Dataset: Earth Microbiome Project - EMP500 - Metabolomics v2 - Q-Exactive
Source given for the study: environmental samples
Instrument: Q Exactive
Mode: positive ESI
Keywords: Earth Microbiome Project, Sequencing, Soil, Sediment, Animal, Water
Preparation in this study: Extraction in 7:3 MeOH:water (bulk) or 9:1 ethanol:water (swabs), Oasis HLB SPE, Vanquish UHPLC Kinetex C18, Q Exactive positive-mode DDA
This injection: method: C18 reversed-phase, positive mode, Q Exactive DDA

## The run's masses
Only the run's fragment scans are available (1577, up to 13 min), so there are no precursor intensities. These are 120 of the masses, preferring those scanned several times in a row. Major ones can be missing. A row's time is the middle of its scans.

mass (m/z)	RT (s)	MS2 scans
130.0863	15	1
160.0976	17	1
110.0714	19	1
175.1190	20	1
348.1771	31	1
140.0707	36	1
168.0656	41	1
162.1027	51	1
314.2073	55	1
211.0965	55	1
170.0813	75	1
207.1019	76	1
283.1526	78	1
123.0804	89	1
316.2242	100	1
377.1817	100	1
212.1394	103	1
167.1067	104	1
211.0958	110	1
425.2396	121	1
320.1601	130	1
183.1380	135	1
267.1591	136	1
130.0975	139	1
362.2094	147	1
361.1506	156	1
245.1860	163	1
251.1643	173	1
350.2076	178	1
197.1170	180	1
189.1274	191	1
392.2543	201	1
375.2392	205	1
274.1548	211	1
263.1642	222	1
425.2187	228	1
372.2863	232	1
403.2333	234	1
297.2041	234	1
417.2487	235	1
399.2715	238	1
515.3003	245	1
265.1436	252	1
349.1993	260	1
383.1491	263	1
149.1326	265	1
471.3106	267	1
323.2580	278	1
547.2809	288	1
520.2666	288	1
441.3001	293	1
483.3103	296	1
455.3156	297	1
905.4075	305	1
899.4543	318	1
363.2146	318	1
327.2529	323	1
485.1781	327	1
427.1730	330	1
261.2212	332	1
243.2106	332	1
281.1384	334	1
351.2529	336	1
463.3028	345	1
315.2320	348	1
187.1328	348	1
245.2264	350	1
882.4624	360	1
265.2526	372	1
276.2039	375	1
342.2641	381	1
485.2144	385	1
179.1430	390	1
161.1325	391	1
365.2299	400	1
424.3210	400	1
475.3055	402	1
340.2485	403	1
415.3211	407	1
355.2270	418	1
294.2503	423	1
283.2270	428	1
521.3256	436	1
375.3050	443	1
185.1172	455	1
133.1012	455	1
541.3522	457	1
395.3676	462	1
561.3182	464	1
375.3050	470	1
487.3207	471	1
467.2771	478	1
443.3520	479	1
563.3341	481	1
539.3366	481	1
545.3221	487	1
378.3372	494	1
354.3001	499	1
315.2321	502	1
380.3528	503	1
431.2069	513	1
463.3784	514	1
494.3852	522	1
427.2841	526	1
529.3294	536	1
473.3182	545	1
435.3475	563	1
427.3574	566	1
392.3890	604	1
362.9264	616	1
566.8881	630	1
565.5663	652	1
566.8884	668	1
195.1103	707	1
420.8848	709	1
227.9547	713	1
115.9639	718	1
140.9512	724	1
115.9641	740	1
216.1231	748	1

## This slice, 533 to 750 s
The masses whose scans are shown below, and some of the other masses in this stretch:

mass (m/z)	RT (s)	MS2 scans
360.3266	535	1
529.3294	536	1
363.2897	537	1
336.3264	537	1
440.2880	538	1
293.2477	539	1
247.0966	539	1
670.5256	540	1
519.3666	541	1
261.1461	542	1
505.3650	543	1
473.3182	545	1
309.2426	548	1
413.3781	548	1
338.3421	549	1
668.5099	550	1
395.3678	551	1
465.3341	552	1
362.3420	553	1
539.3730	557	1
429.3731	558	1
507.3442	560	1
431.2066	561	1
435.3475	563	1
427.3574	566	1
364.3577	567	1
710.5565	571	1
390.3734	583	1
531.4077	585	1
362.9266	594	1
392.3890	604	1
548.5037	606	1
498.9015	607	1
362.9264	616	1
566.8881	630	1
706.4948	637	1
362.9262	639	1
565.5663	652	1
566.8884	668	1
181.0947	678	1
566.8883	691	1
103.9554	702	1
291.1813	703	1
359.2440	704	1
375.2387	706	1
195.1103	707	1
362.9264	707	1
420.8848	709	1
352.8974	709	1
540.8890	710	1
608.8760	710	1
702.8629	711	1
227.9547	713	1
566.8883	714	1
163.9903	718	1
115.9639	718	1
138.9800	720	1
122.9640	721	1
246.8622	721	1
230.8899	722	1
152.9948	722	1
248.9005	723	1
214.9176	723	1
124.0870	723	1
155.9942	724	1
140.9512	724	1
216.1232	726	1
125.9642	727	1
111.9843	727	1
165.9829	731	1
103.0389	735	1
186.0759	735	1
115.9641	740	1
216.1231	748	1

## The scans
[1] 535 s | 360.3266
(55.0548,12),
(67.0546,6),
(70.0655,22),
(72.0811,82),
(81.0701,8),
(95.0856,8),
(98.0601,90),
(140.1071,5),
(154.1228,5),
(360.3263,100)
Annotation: A weak lead: FA 20:3 amide of pyrrolidine, C24H41NO, [M+H]+.
Peak formulas, by exact mass:
  360.3263 = C24H42NO+ precursor
  154.1228 = C9H16NO+
  140.1071 = C8H14NO+
  98.0601 = C5H8NO+
  95.0856 = C7H11+
  81.0701 = C6H9+
  72.0811 = C4H10N+
  70.0655 = C4H8N+
  67.0546 = C5H7+
  55.0548 = C4H7+

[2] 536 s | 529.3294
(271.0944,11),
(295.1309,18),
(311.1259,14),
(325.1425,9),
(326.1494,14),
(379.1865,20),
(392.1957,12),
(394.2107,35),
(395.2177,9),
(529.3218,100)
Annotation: No formula scored well. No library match.

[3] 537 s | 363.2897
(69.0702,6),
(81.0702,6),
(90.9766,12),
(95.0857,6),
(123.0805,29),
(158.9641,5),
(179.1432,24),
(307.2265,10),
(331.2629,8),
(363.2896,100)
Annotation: [M+H]+ of C23H38O3; a weak lead is methyl 11-(3,4-dimethyl-5-pentylfuran-2-yl)undec-10-enoate, CCCCCc1oc(C=CCCCCCCCCC(=O)OC)c(C)c1C or something close to it.
Candidates for C23H38O3 [M+H]+, with the chance of each:
  methyl 11-(3,4-dimethyl-5-pentylfuran-2-yl)undec-10-enoate, CCCCCc1oc(C=CCCCCCCCCC(=O)OC)c(C)c1C: 0.48
  not listed: 0.52
Peak formulas, by exact mass:
  363.2896 = C23H39O3+ precursor
  331.2629 = C22H35O2+
  307.2265 = C19H31O3+
  179.1432 = C12H19O+
  123.0805 = C8H11O+
  95.0857 = C7H11+
  81.0702 = C6H9+
  69.0702 = C5H9+

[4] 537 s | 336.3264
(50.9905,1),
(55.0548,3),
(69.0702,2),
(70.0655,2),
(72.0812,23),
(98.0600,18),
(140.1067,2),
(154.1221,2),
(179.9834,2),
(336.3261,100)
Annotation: C22H42NO+; most likely C22H41NO as [M+H]+. No structure assigned. Class: Pyrrolidines.
Peak formulas, by exact mass:
  336.3261 = C22H42NO+ precursor
  154.1221 = C9H16NO+
  140.1067 = C8H14NO+
  98.0600 = C5H8NO+
  72.0812 = C4H10N+
  70.0655 = C4H8N+
  69.0702 = C5H9+
  55.0548 = C4H7+

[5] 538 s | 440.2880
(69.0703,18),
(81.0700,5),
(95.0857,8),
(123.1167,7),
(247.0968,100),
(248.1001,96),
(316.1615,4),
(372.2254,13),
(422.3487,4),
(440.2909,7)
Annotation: Neutral losses: C5H8 to 372.2254. By mass alone: 123.1167 C9H15+, 95.0857 C7H11+, 81.0700 C6H9+, 69.0703 C5H9+. No formula scored well. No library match.

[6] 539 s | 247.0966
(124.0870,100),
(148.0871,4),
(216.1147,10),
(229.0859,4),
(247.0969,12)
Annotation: Ion formula C14H15O4+; adduct and structure open. A better scan would help confirm this.

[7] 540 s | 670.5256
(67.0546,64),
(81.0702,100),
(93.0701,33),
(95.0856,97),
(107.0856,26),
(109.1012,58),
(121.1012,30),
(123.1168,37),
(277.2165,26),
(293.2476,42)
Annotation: C38H72NO8+; most likely C38H68O8 as [M+NH4]+. No structure assigned.
Peak formulas, by exact mass:
  293.2476 = C19H33O2+
  277.2165 = C18H29O2+
  123.1168 = C9H15+
  109.1012 = C8H13+
  107.0856 = C8H11+
  95.0856 = C7H11+
  93.0701 = C7H9+
  81.0702 = C6H9+
  67.0546 = C5H7+

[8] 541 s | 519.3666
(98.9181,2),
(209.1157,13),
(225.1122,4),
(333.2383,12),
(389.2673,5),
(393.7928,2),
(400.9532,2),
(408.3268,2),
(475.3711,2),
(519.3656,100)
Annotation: Tentative composition C29H52NaO6+. This ion alone may not settle the call.

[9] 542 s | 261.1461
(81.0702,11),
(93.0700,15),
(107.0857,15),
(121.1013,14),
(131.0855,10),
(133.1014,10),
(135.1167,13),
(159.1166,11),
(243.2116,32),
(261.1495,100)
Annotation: By mass alone: 107.0857 C8H11+, 93.0700 C7H9+, 81.0702 C6H9+. No formula scored well. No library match.

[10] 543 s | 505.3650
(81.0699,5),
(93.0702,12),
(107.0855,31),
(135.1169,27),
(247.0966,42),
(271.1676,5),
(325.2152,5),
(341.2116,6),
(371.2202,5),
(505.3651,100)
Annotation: Ion formula C32H50NaO3+; adduct and structure open. This ion alone may not settle the call.
Peak formulas, by exact mass:
  505.3651 = C32H50NaO3+ precursor
  341.2116 = C22H29O3+
  325.2152 = C22H29O2+
  271.1676 = C16H24NaO2+
  107.0855 = C8H11+
  93.0702 = C7H9+
  81.0699 = C6H9+

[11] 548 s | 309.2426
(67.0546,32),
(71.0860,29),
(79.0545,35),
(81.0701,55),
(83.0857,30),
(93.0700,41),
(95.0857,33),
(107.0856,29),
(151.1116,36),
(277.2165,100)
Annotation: Likely the lipid FA 18:3;O methyl ester (C19H32O3, [M+H]+).
Peak formulas, by exact mass:
  277.2165 = C18H29O2+
  151.1116 = C10H15O+
  107.0856 = C8H11+
  95.0857 = C7H11+
  93.0700 = C7H9+
  83.0857 = C6H11+
  81.0701 = C6H9+
  79.0545 = C6H7+
  71.0860 = C5H11+
  67.0546 = C5H7+

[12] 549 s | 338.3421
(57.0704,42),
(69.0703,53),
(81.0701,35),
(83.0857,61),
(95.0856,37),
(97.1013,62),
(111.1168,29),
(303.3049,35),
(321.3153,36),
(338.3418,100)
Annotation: C22H44NO+; most likely C22H43NO as [M+H]+. No structure assigned. Class: Fatty Acyls.
Peak formulas, by exact mass:
  338.3418 = C22H44NO+ precursor
  321.3153 = C22H41O+
  303.3049 = C22H39+
  111.1168 = C8H15+
  97.1013 = C7H13+
  95.0856 = C7H11+
  83.0857 = C6H11+
  81.0701 = C6H9+
  69.0703 = C5H9+
  57.0704 = C4H9+

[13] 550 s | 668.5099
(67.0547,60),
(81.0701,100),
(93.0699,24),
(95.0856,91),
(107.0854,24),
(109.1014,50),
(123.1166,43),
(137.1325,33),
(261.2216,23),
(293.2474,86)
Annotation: Tentative composition C38H70NO8+.
Peak formulas, by exact mass:
  293.2474 = C19H33O2+
  261.2216 = C18H29O+
  137.1325 = C10H17+
  123.1166 = C9H15+
  109.1014 = C8H13+
  107.0854 = C8H11+
  95.0856 = C7H11+
  93.0699 = C7H9+
  81.0701 = C6H9+
  67.0547 = C5H7+

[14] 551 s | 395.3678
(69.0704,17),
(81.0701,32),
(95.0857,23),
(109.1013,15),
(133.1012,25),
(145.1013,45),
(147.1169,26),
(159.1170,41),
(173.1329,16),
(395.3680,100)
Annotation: C29H47+; most likely C29H50O2 as [M+H-2H2O]+. No structure assigned. Class: Steroids and steroid derivatives.
Peak formulas, by exact mass:
  395.3680 = C29H47+ precursor
  173.1329 = C13H17+
  159.1170 = C12H15+
  147.1169 = C11H15+
  145.1013 = C11H13+
  109.1013 = C8H13+
  95.0857 = C7H11+
  81.0701 = C6H9+
  69.0704 = C5H9+

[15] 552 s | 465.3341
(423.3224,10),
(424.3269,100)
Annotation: Tentative composition C29H46NaO3+. This ion alone may not settle the call. Much of the strong signal is not assigned to this ion.

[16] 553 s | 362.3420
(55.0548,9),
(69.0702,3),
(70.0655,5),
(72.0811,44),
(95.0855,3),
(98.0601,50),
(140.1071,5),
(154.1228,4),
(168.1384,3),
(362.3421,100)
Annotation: A weak lead: FA 20:2 amide of pyrrolidine, C24H43NO, [M+H]+.
Peak formulas, by exact mass:
  362.3421 = C24H44NO+ precursor
  168.1384 = C10H18NO+
  154.1228 = C9H16NO+
  140.1071 = C8H14NO+
  98.0601 = C5H8NO+
  95.0855 = C7H11+
  72.0811 = C4H10N+
  70.0655 = C4H8N+
  69.0702 = C5H9+
  55.0548 = C4H7+

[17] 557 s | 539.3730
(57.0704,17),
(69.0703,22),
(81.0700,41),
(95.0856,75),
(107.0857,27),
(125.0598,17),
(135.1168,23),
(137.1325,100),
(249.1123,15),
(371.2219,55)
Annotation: Tentative composition C34H51O5+.
Peak formulas, by exact mass:
  371.2219 = C23H31O4+
  249.1123 = C14H17O4+
  137.1325 = C10H17+
  125.0598 = C7H9O2+
  107.0857 = C8H11+
  95.0856 = C7H11+
  81.0700 = C6H9+
  69.0703 = C5H9+
  57.0704 = C4H9+

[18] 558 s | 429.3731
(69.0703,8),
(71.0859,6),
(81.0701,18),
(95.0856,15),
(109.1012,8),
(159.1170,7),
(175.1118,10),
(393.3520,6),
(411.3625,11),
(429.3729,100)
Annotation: [M+H]+ of C29H48O2; a weak lead is CCC(CCC(C)C1CCC2C3C(=O)C=C4CC(O)CCC4(C)C3CCC12C)C(C)C or something close to it. Class: Steroids and steroid derivatives.
Candidates for C29H48O2 [M+H]+, with the chance of each:
  CCC(CCC(C)C1CCC2C3C(=O)C=C4CC(O)CCC4(C)C3CCC12C)C(C)C: 0.40
  Stigmastane-3,6-dione, CCC(CCC(C)C1CCC2C3CC(=O)C4CC(=O)CCC4(C)C3CCC12C)C(C)C: 0.08
  CCC(CCC(C)C1CCC2C3C(C=O)=C4CC(O)CCC4(C)C3CCC12C)C(C)C: 0.04
  CCC(CCC(C)C1CCC2C3C(=O)C(=O)C4CCCCC4(C)C3CCC12C)C(C)C: 0.03
  not listed: 0.45
Peak formulas, by exact mass:
  429.3729 = C29H49O2+ precursor
  411.3625 = C29H47O+
  393.3520 = C29H45+
  175.1118 = C12H15O+
  159.1170 = C12H15+
  109.1012 = C8H13+
  95.0856 = C7H11+
  81.0701 = C6H9+
  71.0859 = C5H11+
  69.0703 = C5H9+

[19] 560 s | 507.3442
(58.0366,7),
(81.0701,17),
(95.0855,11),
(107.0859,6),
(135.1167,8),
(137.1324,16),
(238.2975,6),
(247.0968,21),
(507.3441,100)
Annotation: Tentative composition C31H48NaO4+. This ion alone may not settle the call.
Peak formulas, by exact mass:
  507.3441 = C31H48NaO4+ precursor
  247.0968 = C14H15O4+
  137.1324 = C10H17+
  107.0859 = C8H11+
  95.0855 = C7H11+
  81.0701 = C6H9+

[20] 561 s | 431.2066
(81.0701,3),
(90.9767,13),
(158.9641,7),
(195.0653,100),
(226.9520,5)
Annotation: Tentative composition C24H31O7+.
Peak formulas, by exact mass:
  195.0653 = C10H11O4+

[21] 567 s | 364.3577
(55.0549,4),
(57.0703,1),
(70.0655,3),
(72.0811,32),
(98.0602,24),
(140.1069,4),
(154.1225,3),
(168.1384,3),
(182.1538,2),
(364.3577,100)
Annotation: A weak lead: FA 20:1 amide of pyrrolidine, C24H45NO, [M+H]+.
Peak formulas, by exact mass:
  364.3577 = C24H46NO+ precursor
  182.1538 = C11H20NO+
  168.1384 = C10H18NO+
  154.1225 = C9H16NO+
  140.1069 = C8H14NO+
  98.0602 = C5H8NO+
  72.0811 = C4H10N+
  70.0655 = C4H8N+
  57.0703 = C4H9+
  55.0549 = C4H7+

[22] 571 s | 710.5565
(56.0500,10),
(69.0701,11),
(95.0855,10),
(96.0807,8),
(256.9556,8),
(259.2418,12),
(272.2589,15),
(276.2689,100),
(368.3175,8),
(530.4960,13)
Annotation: Ion formula C41H76NO8+; adduct and structure open. Class: Sphingolipids.
Peak formulas, by exact mass:
  276.2689 = C19H34N+
  272.2589 = C16H34NO2+
  259.2418 = C19H31+
  96.0807 = C6H10N+
  95.0855 = C7H11+
  69.0701 = C5H9+
  56.0500 = C3H6N+

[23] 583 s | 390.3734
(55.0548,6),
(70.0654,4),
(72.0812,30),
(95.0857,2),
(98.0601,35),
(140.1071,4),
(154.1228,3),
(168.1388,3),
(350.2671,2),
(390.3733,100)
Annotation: A weak lead: FA 22:2 amide of pyrrolidine, C26H47NO, [M+H]+.
Peak formulas, by exact mass:
  390.3733 = C26H48NO+ precursor
  168.1388 = C10H18NO+
  154.1228 = C9H16NO+
  140.1071 = C8H14NO+
  98.0601 = C5H8NO+
  95.0857 = C7H11+
  72.0812 = C4H10N+
  70.0654 = C4H8N+
  55.0548 = C4H7+

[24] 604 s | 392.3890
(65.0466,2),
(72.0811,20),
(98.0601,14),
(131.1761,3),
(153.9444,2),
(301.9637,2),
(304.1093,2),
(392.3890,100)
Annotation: Likely the lipid FA 22:1 amide of pyrrolidine (C26H49NO, [M+H]+).
Peak formulas, by exact mass:
  392.3890 = C26H50NO+ precursor
  98.0601 = C5H8NO+
  72.0811 = C4H10N+

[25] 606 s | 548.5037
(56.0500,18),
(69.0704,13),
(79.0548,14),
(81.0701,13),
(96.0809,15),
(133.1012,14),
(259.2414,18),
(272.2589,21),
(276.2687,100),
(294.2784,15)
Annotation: Ion formula C35H66NO3+; adduct and structure open.
Peak formulas, by exact mass:
  294.2784 = C19H36NO+
  276.2687 = C19H34N+
  272.2589 = C16H34NO2+
  259.2414 = C19H31+
  96.0809 = C6H10N+
  81.0701 = C6H9+
  79.0548 = C6H7+
  69.0704 = C5H9+
  56.0500 = C3H6N+

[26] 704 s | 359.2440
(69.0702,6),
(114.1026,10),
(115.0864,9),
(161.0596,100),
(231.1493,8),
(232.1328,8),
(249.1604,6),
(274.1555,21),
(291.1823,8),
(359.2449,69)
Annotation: Ranked ion formulas (unconfirmed): C20H31N4O2+, score 0.68. Top candidate: [M+H]+ of C20H30N4O2. Assuming C20H31N4O2+: peaks explained: 291.1823 C15H23N4O2+, 274.1555 C15H20N3O2+, 249.1604 C14H21N2O2+, 232.1328 C14H18NO2+, 231.1493 C14H19N2O+, 161.0596 C10H9O2+, 115.0864 C5H11N2O+, 114.1026 C5H12N3+, 69.0702 C5H9+. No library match.

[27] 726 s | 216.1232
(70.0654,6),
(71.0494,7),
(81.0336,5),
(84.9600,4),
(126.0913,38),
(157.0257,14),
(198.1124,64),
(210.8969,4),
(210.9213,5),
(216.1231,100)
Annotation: Ion formula C10H18NO4+; adduct and structure open.
Peak formulas, by exact mass:
  216.1231 = C10H18NO4+ precursor
  198.1124 = C10H16NO3+
  126.0913 = C7H12NO+
  81.0336 = C5H5O+
  71.0494 = C4H7O+
  70.0654 = C4H8N+

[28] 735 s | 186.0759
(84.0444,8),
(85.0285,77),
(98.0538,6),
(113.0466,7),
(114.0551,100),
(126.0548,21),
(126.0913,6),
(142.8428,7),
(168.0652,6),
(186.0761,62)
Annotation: Ion formula C8H12NO4+; adduct and structure open.
Peak formulas, by exact mass:
  186.0761 = C8H12NO4+ precursor
  168.0652 = C8H10NO3+
  126.0548 = C6H8NO2+
  114.0551 = C5H8NO2+
  85.0285 = C4H5O2+
  84.0444 = C4H6NO+

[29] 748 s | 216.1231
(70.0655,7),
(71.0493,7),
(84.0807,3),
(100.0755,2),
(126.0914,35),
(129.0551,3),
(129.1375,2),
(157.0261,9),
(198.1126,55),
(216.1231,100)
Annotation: Ion formula C10H18NO4+; adduct and structure open.
Peak formulas, by exact mass:
  216.1231 = C10H18NO4+ precursor
  198.1126 = C10H16NO3+
  129.0551 = C6H9O3+
  126.0914 = C7H12NO+
  100.0755 = C5H10NO+
  84.0807 = C5H10N+
  71.0493 = C4H7O+
  70.0655 = C4H8N+

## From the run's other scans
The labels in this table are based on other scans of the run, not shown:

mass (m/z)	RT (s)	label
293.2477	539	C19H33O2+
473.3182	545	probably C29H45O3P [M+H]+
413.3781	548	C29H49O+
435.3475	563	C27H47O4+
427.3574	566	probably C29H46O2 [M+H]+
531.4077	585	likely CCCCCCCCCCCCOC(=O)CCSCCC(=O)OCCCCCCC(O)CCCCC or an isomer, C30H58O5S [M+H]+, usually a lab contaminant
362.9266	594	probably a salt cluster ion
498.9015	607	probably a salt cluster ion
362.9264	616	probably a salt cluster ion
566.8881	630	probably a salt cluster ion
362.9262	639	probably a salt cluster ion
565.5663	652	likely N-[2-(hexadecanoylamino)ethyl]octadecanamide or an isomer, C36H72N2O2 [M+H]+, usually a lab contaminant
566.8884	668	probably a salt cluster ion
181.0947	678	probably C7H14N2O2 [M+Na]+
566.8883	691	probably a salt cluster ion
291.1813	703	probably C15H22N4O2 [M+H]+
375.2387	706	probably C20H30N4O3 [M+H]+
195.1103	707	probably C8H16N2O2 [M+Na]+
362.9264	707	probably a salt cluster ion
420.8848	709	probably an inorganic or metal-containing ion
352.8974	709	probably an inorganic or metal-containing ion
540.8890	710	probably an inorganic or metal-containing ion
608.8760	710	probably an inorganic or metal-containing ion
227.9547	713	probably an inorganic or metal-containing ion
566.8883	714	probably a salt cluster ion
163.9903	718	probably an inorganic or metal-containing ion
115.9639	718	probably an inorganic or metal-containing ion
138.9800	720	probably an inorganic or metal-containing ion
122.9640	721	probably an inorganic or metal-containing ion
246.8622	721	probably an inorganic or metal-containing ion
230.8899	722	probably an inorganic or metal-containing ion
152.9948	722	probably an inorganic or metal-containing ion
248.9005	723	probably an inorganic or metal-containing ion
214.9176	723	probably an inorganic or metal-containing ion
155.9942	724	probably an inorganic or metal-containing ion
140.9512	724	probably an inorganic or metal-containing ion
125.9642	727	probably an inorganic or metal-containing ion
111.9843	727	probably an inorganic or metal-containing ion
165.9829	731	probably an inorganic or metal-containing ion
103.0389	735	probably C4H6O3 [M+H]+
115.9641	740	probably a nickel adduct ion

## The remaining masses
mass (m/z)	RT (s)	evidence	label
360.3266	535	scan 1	tentatively FA 20:3 amide of pyrrolidine, C24H41NO [M+H]+
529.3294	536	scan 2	unlabelled
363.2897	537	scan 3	tentatively methyl 11-(3,4-dimethyl-5-pentylfuran-2-yl)undec-10-enoate or an isomer, C23H38O3 [M+H]+
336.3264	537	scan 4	probably C22H41NO [M+H]+
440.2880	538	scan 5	unlabelled
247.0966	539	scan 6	probably C14H15O4+
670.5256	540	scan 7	probably C38H68O8 [M+NH4]+
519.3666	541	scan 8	tentatively C29H52NaO6+
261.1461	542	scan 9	unlabelled
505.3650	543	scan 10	probably C32H50NaO3+
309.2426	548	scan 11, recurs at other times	likely FA 18:3;O methyl ester, C19H32O3 [M+H]+ (perhaps background, or a peak's tail)
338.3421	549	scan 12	probably C22H43NO [M+H]+
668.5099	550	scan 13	tentatively C38H70NO8+
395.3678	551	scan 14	probably C29H50O2 [M+H-2H2O]+
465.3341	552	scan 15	tentatively C29H46NaO3+ (the spectrum may be mixed)
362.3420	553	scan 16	tentatively FA 20:2 amide of pyrrolidine, C24H43NO [M+H]+
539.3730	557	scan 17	tentatively C34H51O5+
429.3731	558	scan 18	tentatively CCC(CCC(C)C1CCC2C3C(=O)C=C4CC(O)CCC4(C)C3CCC12C)C(C)C or an isomer, C29H48O2 [M+H]+
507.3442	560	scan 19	tentatively C31H48NaO4+
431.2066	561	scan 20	tentatively C24H31O7+
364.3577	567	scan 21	tentatively FA 20:1 amide of pyrrolidine, C24H45NO [M+H]+
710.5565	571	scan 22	C41H76NO8+
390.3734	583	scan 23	tentatively FA 22:2 amide of pyrrolidine, C26H47NO [M+H]+
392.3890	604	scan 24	likely FA 22:1 amide of pyrrolidine, C26H49NO [M+H]+
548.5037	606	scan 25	C35H66NO3+
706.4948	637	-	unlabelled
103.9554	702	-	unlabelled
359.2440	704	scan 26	unlabelled
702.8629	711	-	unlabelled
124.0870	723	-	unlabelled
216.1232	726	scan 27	C10H18NO4+
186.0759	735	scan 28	C8H12NO4+
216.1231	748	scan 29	C10H18NO4+